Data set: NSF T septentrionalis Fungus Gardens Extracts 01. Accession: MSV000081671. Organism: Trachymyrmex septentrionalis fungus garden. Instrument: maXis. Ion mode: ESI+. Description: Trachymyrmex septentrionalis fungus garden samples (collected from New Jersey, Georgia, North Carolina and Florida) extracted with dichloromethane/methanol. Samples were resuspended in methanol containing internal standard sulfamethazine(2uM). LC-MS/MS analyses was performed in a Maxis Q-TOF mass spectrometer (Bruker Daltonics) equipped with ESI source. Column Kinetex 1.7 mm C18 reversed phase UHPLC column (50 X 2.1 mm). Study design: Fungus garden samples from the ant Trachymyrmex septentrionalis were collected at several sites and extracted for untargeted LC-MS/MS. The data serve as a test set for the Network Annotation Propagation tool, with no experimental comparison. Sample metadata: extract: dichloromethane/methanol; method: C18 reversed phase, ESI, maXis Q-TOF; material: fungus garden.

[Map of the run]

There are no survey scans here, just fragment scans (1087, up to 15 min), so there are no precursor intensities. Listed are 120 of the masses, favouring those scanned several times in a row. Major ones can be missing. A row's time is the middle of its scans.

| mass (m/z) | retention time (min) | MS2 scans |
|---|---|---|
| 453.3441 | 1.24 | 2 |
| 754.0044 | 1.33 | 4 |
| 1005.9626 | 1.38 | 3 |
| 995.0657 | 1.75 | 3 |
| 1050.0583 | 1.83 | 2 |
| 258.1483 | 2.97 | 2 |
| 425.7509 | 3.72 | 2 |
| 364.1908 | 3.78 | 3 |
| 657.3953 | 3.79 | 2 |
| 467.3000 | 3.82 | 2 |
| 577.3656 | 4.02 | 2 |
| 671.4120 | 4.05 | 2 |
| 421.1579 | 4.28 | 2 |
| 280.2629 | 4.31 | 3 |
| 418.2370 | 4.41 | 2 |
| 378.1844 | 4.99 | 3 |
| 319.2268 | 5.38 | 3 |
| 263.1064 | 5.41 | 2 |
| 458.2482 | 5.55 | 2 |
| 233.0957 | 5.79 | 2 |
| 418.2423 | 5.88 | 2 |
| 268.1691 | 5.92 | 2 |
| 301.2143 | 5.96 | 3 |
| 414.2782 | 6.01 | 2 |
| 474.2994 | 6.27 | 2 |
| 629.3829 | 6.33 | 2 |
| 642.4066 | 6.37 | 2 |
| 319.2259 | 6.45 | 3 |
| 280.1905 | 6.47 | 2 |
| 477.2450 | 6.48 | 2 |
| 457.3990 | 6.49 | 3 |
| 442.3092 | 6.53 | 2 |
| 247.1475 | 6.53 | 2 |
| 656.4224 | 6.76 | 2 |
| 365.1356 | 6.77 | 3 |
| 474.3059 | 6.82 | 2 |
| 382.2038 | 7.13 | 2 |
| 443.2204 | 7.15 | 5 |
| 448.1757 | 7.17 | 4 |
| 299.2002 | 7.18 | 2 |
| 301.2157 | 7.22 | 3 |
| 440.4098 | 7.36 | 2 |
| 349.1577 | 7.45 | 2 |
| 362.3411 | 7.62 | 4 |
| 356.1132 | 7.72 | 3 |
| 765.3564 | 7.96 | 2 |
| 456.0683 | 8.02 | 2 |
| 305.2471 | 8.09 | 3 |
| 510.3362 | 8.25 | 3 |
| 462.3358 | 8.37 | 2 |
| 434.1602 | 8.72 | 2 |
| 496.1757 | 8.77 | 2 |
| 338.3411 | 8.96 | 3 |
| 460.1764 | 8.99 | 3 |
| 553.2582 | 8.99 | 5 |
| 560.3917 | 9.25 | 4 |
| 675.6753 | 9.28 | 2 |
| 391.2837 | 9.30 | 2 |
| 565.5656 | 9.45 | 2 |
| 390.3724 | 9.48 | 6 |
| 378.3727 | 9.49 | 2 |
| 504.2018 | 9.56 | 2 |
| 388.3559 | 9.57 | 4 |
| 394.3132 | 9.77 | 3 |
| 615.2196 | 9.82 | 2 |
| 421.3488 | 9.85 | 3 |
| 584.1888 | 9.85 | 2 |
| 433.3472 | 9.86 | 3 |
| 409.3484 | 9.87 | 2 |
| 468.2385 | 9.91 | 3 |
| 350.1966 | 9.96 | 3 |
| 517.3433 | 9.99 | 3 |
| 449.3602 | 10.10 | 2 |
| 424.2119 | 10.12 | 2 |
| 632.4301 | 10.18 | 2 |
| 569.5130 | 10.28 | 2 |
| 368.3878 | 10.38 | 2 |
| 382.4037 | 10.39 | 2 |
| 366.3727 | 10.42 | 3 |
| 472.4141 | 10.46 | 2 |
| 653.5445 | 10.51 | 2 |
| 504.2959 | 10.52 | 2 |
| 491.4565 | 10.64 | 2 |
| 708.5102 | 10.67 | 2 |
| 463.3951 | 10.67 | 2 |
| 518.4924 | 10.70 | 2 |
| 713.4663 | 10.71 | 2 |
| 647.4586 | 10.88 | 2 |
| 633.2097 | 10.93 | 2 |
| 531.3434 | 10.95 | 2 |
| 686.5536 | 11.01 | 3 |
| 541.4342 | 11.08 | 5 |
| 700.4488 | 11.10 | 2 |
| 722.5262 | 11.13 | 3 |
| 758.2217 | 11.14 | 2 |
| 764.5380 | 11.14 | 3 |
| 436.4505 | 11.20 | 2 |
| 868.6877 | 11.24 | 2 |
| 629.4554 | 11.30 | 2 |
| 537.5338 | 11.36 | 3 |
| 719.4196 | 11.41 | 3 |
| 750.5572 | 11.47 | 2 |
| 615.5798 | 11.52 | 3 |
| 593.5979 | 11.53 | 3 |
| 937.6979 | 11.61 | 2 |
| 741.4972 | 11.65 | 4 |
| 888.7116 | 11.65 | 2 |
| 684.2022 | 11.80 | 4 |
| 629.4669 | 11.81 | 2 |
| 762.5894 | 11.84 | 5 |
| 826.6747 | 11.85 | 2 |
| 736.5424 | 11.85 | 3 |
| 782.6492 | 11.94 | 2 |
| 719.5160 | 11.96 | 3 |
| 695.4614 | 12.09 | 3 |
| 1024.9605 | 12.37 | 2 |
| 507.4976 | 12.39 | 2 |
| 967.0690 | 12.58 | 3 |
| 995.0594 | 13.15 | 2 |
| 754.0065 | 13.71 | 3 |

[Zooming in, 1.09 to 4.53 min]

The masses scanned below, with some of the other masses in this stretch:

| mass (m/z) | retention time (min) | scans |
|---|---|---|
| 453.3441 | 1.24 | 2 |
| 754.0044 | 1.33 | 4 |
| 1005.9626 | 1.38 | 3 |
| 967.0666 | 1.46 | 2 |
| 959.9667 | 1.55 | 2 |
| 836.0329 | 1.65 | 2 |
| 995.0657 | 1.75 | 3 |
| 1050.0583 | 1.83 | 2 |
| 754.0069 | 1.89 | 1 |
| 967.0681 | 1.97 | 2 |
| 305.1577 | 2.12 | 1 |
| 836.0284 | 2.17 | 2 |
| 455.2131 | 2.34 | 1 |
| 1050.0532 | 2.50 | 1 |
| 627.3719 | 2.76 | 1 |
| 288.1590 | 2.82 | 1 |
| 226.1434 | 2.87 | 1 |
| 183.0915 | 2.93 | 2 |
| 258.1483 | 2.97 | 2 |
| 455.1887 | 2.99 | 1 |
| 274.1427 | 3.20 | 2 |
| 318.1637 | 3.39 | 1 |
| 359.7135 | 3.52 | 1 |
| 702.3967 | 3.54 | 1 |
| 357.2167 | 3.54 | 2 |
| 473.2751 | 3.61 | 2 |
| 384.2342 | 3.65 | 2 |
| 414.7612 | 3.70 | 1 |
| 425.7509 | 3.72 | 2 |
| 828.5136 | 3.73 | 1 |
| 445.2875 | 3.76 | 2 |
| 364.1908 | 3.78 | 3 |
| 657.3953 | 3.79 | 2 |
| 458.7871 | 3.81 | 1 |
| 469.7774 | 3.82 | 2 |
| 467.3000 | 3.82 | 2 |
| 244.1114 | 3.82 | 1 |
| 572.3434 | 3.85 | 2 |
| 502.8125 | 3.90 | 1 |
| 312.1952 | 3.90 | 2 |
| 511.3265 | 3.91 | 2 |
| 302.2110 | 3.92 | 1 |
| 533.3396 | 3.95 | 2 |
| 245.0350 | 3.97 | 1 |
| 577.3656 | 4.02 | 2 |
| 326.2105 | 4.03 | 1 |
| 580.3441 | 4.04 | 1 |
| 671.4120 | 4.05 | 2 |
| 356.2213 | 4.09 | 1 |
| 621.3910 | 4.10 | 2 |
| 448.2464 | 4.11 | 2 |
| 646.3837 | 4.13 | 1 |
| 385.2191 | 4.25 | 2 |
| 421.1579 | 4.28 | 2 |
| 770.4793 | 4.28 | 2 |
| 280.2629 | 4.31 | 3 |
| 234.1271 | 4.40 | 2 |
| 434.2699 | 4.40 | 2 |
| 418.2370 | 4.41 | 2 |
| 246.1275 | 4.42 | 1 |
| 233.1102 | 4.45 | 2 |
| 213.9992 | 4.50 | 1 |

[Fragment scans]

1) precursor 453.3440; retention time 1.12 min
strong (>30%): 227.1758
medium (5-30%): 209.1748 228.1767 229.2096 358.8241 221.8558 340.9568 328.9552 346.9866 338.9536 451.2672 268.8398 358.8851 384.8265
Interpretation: Tentative composition C24H45N4O4+. A better scan would help confirm this.

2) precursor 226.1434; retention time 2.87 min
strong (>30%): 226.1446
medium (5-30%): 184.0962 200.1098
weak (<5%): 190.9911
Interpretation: Likely formula C12H19NO3 ([M+H]+, ion C12H20NO3+).

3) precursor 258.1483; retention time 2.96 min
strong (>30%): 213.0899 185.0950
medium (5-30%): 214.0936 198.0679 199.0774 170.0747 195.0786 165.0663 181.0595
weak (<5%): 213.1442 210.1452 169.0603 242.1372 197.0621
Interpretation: Losses from the precursor: C2H7N to 213.0899. Ranked ion formulas (unconfirmed): C16H20NO2+ 0.77. If right, neutral C16H19NO2, [M+H]+. Under C16H20NO2+: peaks explained: 213.0899 C14H13O2+, 185.0950 C13H13O+. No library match.

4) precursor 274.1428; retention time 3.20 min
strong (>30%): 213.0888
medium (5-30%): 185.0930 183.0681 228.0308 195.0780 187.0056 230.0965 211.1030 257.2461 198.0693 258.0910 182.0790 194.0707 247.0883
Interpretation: Tentative composition C16H20NO3+. Much of the strong signal is not assigned to this ion.

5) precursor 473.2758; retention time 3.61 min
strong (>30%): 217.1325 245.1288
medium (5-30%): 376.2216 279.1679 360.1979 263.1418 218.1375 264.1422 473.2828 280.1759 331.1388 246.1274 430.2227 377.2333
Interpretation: Tentative composition C25H37N4O5+.
Peak formulas, by exact mass: 217.1325: C13H17N2O+; 245.1288: C14H17N2O2+; 246.1274: C18H16N+; 331.1388: C16H19N4O4+; 376.2216: C20H30N3O4+ (loss of C5H7NO)

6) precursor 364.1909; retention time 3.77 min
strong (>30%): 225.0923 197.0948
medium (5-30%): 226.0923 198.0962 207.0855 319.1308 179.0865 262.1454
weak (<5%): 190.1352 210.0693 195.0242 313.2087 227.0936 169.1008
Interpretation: Tentative composition C23H26NO3+. A better scan would help confirm this.

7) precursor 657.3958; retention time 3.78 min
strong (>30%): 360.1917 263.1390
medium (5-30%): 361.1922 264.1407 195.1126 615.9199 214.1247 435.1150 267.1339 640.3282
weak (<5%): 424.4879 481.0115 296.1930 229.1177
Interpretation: Tentative composition C34H53N6O7+.
Structure candidates for C34H52N6O7 [M+H]+, most likely first: CC(C)C(N)C(=O)NC(C(=O)NC(C(=O)N1CCCC1C(=O)N1CCCC1C(=O)NC(Cc1ccccc1)C(=O)O)C(C)C)C(C)C: 0.18; other: 0.82
Peak formulas, by exact mass: 195.1126: C10H15N2O2+; 229.1177: C10H17N2O4+; 263.1390: C14H19N2O3+; 296.1930: C10H26N5O5+; 360.1917: C19H26N3O4+

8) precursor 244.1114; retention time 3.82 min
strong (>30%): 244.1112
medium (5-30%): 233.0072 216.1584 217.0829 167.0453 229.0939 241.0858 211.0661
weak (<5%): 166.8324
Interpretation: Tentative composition C18H14N+. A better scan would help confirm this.

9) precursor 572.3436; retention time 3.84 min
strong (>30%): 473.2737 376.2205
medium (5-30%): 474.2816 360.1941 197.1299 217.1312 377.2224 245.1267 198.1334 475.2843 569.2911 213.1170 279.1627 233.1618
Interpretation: Tentative composition C30H46N5O6+. A better scan would help confirm this.
Peak formulas, by exact mass: 360.1941: C21H28O5+•; 376.2205: C15H30N5O6+; 473.2737: C25H37N4O5+ (loss of C5H9NO); 474.2816: C25H38N4O5+•

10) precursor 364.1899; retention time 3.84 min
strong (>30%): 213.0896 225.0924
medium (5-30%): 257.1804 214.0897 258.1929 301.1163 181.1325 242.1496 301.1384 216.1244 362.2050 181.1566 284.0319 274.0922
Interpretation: Tentative composition C23H26NO3+. A better scan would help confirm this.

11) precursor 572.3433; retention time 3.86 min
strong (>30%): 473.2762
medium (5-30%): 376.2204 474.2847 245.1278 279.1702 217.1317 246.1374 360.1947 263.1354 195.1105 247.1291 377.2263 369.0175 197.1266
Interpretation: Tentative composition C30H46N5O6+.
Peak formulas, by exact mass: 245.1278: C14H17N2O2+; 247.1291: C10H19N2O5+; 263.1354: C9H19N4O5+; 279.1702: C15H23N2O3+; 376.2204: C15H30N5O6+; 473.2762: C25H37N4O5+ (loss of C5H9NO)

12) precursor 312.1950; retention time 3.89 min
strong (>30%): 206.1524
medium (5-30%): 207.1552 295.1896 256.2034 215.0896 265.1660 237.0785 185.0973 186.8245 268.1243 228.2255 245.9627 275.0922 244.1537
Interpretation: Tentative composition C20H26NO2+. A better scan would help confirm this.

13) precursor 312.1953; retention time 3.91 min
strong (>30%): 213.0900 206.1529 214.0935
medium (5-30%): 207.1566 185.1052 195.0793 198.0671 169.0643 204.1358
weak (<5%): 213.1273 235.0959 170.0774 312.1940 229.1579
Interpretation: Tentative composition C20H26NO2+. A better scan would help confirm this.
Structure candidates for C20H25NO2 [M+H]+, most likely first: Ketorfanol, O=C1CCC2C3Cc4cccc(O)c4C2(CCN3CC2CC2)C1: 0.14; other: 0.86
Peak formulas, by exact mass: 169.0643: C12H9O+; 195.0793: C14H11O+; 206.1529: C13H20NO+; 213.0900: C14H13O2+ (loss of C6H13N); 213.1273: C15H17O+ (loss of C5H9NO); 312.1940: C20H26NO2+ (precursor)

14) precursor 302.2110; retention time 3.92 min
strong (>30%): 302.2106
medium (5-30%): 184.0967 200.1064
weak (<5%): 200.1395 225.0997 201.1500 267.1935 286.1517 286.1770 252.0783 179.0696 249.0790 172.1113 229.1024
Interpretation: Tentative composition C19H28NO2+.

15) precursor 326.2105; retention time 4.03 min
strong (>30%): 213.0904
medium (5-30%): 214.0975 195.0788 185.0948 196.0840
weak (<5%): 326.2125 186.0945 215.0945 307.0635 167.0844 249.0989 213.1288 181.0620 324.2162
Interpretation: Tentative composition C21H28NO2+. A better scan would help confirm this.
Peak formulas, by exact mass: 213.0904: C14H13O2+; 326.2125: C21H28NO2+ (precursor)

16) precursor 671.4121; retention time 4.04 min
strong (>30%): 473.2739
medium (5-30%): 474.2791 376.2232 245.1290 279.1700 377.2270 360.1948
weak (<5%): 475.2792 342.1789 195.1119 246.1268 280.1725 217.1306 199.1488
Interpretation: Tentatively CC(C)CC(NC(=O)C(Cc1ccccc1)NC(=O)C1CCCN1C(=O)C1CCCN1C(=O)C(NC(=O)C(N)C(C)C)C(C)C)C(=O)O or a related isomer (C35H54N6O7, [M+H]+).
Peak formulas, by exact mass: 245.1290: C14H17N2O2+; 279.1700: C15H23N2O3+; 360.1948: C24H26NO2+; 376.2232: C20H30N3O4+; 473.2739: C25H37N4O5+

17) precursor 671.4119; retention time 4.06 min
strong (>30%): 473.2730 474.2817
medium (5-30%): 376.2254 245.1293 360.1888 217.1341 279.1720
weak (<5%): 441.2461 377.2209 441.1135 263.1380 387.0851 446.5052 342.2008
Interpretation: Tentatively CC(C)CC(NC(=O)C(Cc1ccccc1)NC(=O)C1CCCN1C(=O)C1CCCN1C(=O)C(NC(=O)C(N)C(C)C)C(C)C)C(=O)O or a related isomer (C35H54N6O7, [M+H]+). Likely class: Polypeptides.
Peak formulas, by exact mass: 217.1341: C13H17N2O+; 245.1293: C14H17N2O2+; 377.2209: C24H29N2O2+; 441.2461: C19H33N6O6+; 473.2730: C20H37N6O7+; 474.2817: C25H38N4O5+•

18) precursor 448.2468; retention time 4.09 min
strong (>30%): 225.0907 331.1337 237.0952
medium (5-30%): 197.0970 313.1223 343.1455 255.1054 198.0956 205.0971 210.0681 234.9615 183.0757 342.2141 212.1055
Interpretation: Tentative composition C28H34NO4+. A better scan would help confirm this.
Peak formulas, by exact mass: 225.0907: C15H13O2+; 331.1337: C22H19O3+

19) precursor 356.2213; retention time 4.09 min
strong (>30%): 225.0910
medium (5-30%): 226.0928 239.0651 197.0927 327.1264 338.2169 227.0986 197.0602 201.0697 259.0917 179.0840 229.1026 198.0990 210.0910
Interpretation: Tentative composition C22H30NO3+.
Peak formulas, by exact mass: 197.0602: C13H9O2+; 210.0910: C14H12NO+; 225.0910: C15H13O2+

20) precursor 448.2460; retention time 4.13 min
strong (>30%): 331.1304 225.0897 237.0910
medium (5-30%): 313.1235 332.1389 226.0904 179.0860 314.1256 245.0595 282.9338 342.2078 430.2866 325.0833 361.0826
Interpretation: Tentative composition C28H34NO4+. A better scan would help confirm this.

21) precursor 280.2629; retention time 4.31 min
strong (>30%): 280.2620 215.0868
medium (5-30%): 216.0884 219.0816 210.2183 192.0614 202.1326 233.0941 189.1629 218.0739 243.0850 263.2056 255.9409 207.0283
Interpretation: Tentative composition C18H34NO+. Much of the strong signal is not assigned to this ion.

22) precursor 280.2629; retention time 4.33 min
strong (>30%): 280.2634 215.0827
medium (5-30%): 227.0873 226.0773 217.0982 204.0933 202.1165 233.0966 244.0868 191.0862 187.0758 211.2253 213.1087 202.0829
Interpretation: Tentative composition C18H34NO+.

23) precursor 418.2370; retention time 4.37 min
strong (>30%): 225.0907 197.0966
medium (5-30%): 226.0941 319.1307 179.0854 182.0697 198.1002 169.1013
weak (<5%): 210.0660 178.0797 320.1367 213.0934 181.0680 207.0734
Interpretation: The ion is C27H32NO3+. A better scan would help confirm this.
Peak formulas, by exact mass: 169.1013: C13H13+; 179.0854: C14H11+; 197.0966: C14H13O+; 225.0907: C15H13O2+

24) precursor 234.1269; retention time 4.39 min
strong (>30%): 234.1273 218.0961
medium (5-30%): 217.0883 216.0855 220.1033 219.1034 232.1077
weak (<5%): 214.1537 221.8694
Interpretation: The ion is C17H16N+.

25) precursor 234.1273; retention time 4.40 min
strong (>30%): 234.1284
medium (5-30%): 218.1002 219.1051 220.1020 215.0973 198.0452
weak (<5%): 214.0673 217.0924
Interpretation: Tentative composition C17H16N+. This spectrum alone may not be enough to confirm it.

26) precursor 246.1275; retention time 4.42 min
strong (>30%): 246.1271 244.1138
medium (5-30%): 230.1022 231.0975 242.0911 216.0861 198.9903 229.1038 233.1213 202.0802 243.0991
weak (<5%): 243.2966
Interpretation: Tentative composition C18H16N+. A better scan would help confirm this.

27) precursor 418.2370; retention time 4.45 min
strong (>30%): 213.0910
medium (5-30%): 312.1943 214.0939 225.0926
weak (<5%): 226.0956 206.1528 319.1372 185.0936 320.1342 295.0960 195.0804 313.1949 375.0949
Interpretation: Likely formula C27H31NO3 ([M+H]+, ion C27H32NO3+).
Peak formulas, by exact mass: 213.0910: C14H13O2+; 312.1943: C20H26NO2+

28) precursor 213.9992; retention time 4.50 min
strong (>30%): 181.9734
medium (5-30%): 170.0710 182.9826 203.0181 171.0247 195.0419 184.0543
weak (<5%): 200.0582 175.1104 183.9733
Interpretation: Likely inorganic or metal-containing ion. A better scan would help confirm this.

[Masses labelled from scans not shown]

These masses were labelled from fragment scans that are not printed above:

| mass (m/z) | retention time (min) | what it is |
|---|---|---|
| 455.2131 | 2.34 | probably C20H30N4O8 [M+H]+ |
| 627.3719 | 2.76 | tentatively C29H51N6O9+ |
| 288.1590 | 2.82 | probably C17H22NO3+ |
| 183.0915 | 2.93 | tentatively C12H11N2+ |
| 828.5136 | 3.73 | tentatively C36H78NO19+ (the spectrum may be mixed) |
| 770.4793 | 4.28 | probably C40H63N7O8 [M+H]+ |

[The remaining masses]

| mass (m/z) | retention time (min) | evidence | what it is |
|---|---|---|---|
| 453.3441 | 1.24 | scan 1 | tentatively C24H45N4O4+ |
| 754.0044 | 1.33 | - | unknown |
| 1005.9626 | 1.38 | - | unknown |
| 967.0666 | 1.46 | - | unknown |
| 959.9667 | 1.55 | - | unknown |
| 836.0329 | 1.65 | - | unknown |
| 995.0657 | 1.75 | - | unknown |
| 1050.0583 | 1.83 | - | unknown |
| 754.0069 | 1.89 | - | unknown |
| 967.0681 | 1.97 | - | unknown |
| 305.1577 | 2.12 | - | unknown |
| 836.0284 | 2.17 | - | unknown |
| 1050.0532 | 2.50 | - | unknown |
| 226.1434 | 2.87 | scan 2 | probably C12H19NO3 [M+H]+ |
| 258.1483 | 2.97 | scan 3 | unknown |
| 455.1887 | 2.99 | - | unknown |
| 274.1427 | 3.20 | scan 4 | tentatively C16H20NO3+ (the spectrum may be mixed) |
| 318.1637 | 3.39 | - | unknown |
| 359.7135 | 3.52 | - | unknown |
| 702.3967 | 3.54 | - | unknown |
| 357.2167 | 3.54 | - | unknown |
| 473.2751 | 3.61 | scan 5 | tentatively C25H37N4O5+ |
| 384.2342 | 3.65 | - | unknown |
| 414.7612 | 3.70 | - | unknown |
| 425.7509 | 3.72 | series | probably an ethoxylated polymer, in a series with steps of C2H4O |
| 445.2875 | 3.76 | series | probably an ethoxylated polymer, in a series with steps of C2H4O |
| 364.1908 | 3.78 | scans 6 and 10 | tentatively C23H26NO3+ |
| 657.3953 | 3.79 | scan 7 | tentatively C34H53N6O7+ |
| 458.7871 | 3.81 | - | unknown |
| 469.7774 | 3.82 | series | probably an ethoxylated polymer, in a series with steps of C2H4O |
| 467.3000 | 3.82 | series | probably an ethoxylated polymer, in a series with steps of C2H4O |
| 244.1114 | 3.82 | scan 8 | tentatively C18H14N+ |
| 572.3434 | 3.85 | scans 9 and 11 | tentatively C30H46N5O6+ |
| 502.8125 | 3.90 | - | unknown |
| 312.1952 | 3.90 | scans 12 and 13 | tentatively C20H26NO2+ |
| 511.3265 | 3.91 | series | probably an ethoxylated polymer, in a series with steps of C2H4O |
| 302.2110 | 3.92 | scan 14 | tentatively C19H28NO2+ |
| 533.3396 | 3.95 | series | probably an ethoxylated polymer, in a series with steps of C2H4O |
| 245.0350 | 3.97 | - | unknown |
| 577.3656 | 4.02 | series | probably an ethoxylated polymer, in a series with steps of C2H4O |
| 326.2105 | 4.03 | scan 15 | tentatively C21H28NO2+ |
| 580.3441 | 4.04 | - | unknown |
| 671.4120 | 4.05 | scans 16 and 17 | tentatively CC(C)CC(NC(=O)C(Cc1ccccc1)NC(=O)C1CCCN1C(=O)C1CCCN1C(=O)C(NC(=O)C(N)C(C)C)C(C)C)C(=O)O or an isomer, C35H54N6O7 [M+H]+ |
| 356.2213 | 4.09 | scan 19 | tentatively C22H30NO3+ |
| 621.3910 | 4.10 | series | probably an ethoxylated polymer, in a series with steps of C2H4O |
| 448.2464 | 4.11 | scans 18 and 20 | tentatively C28H34NO4+ |
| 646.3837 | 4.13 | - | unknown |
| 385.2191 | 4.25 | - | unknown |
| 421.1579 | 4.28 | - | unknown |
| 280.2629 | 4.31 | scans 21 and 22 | tentatively C18H34NO+ (the spectrum may be mixed) |
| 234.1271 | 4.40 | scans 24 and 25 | probably C17H16N+ |
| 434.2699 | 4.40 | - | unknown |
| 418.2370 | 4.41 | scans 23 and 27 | probably C27H31NO3 [M+H]+ |
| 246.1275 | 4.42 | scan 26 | tentatively C18H16N+ |
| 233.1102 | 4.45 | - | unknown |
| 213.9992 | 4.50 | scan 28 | probably an inorganic or metal-containing ion |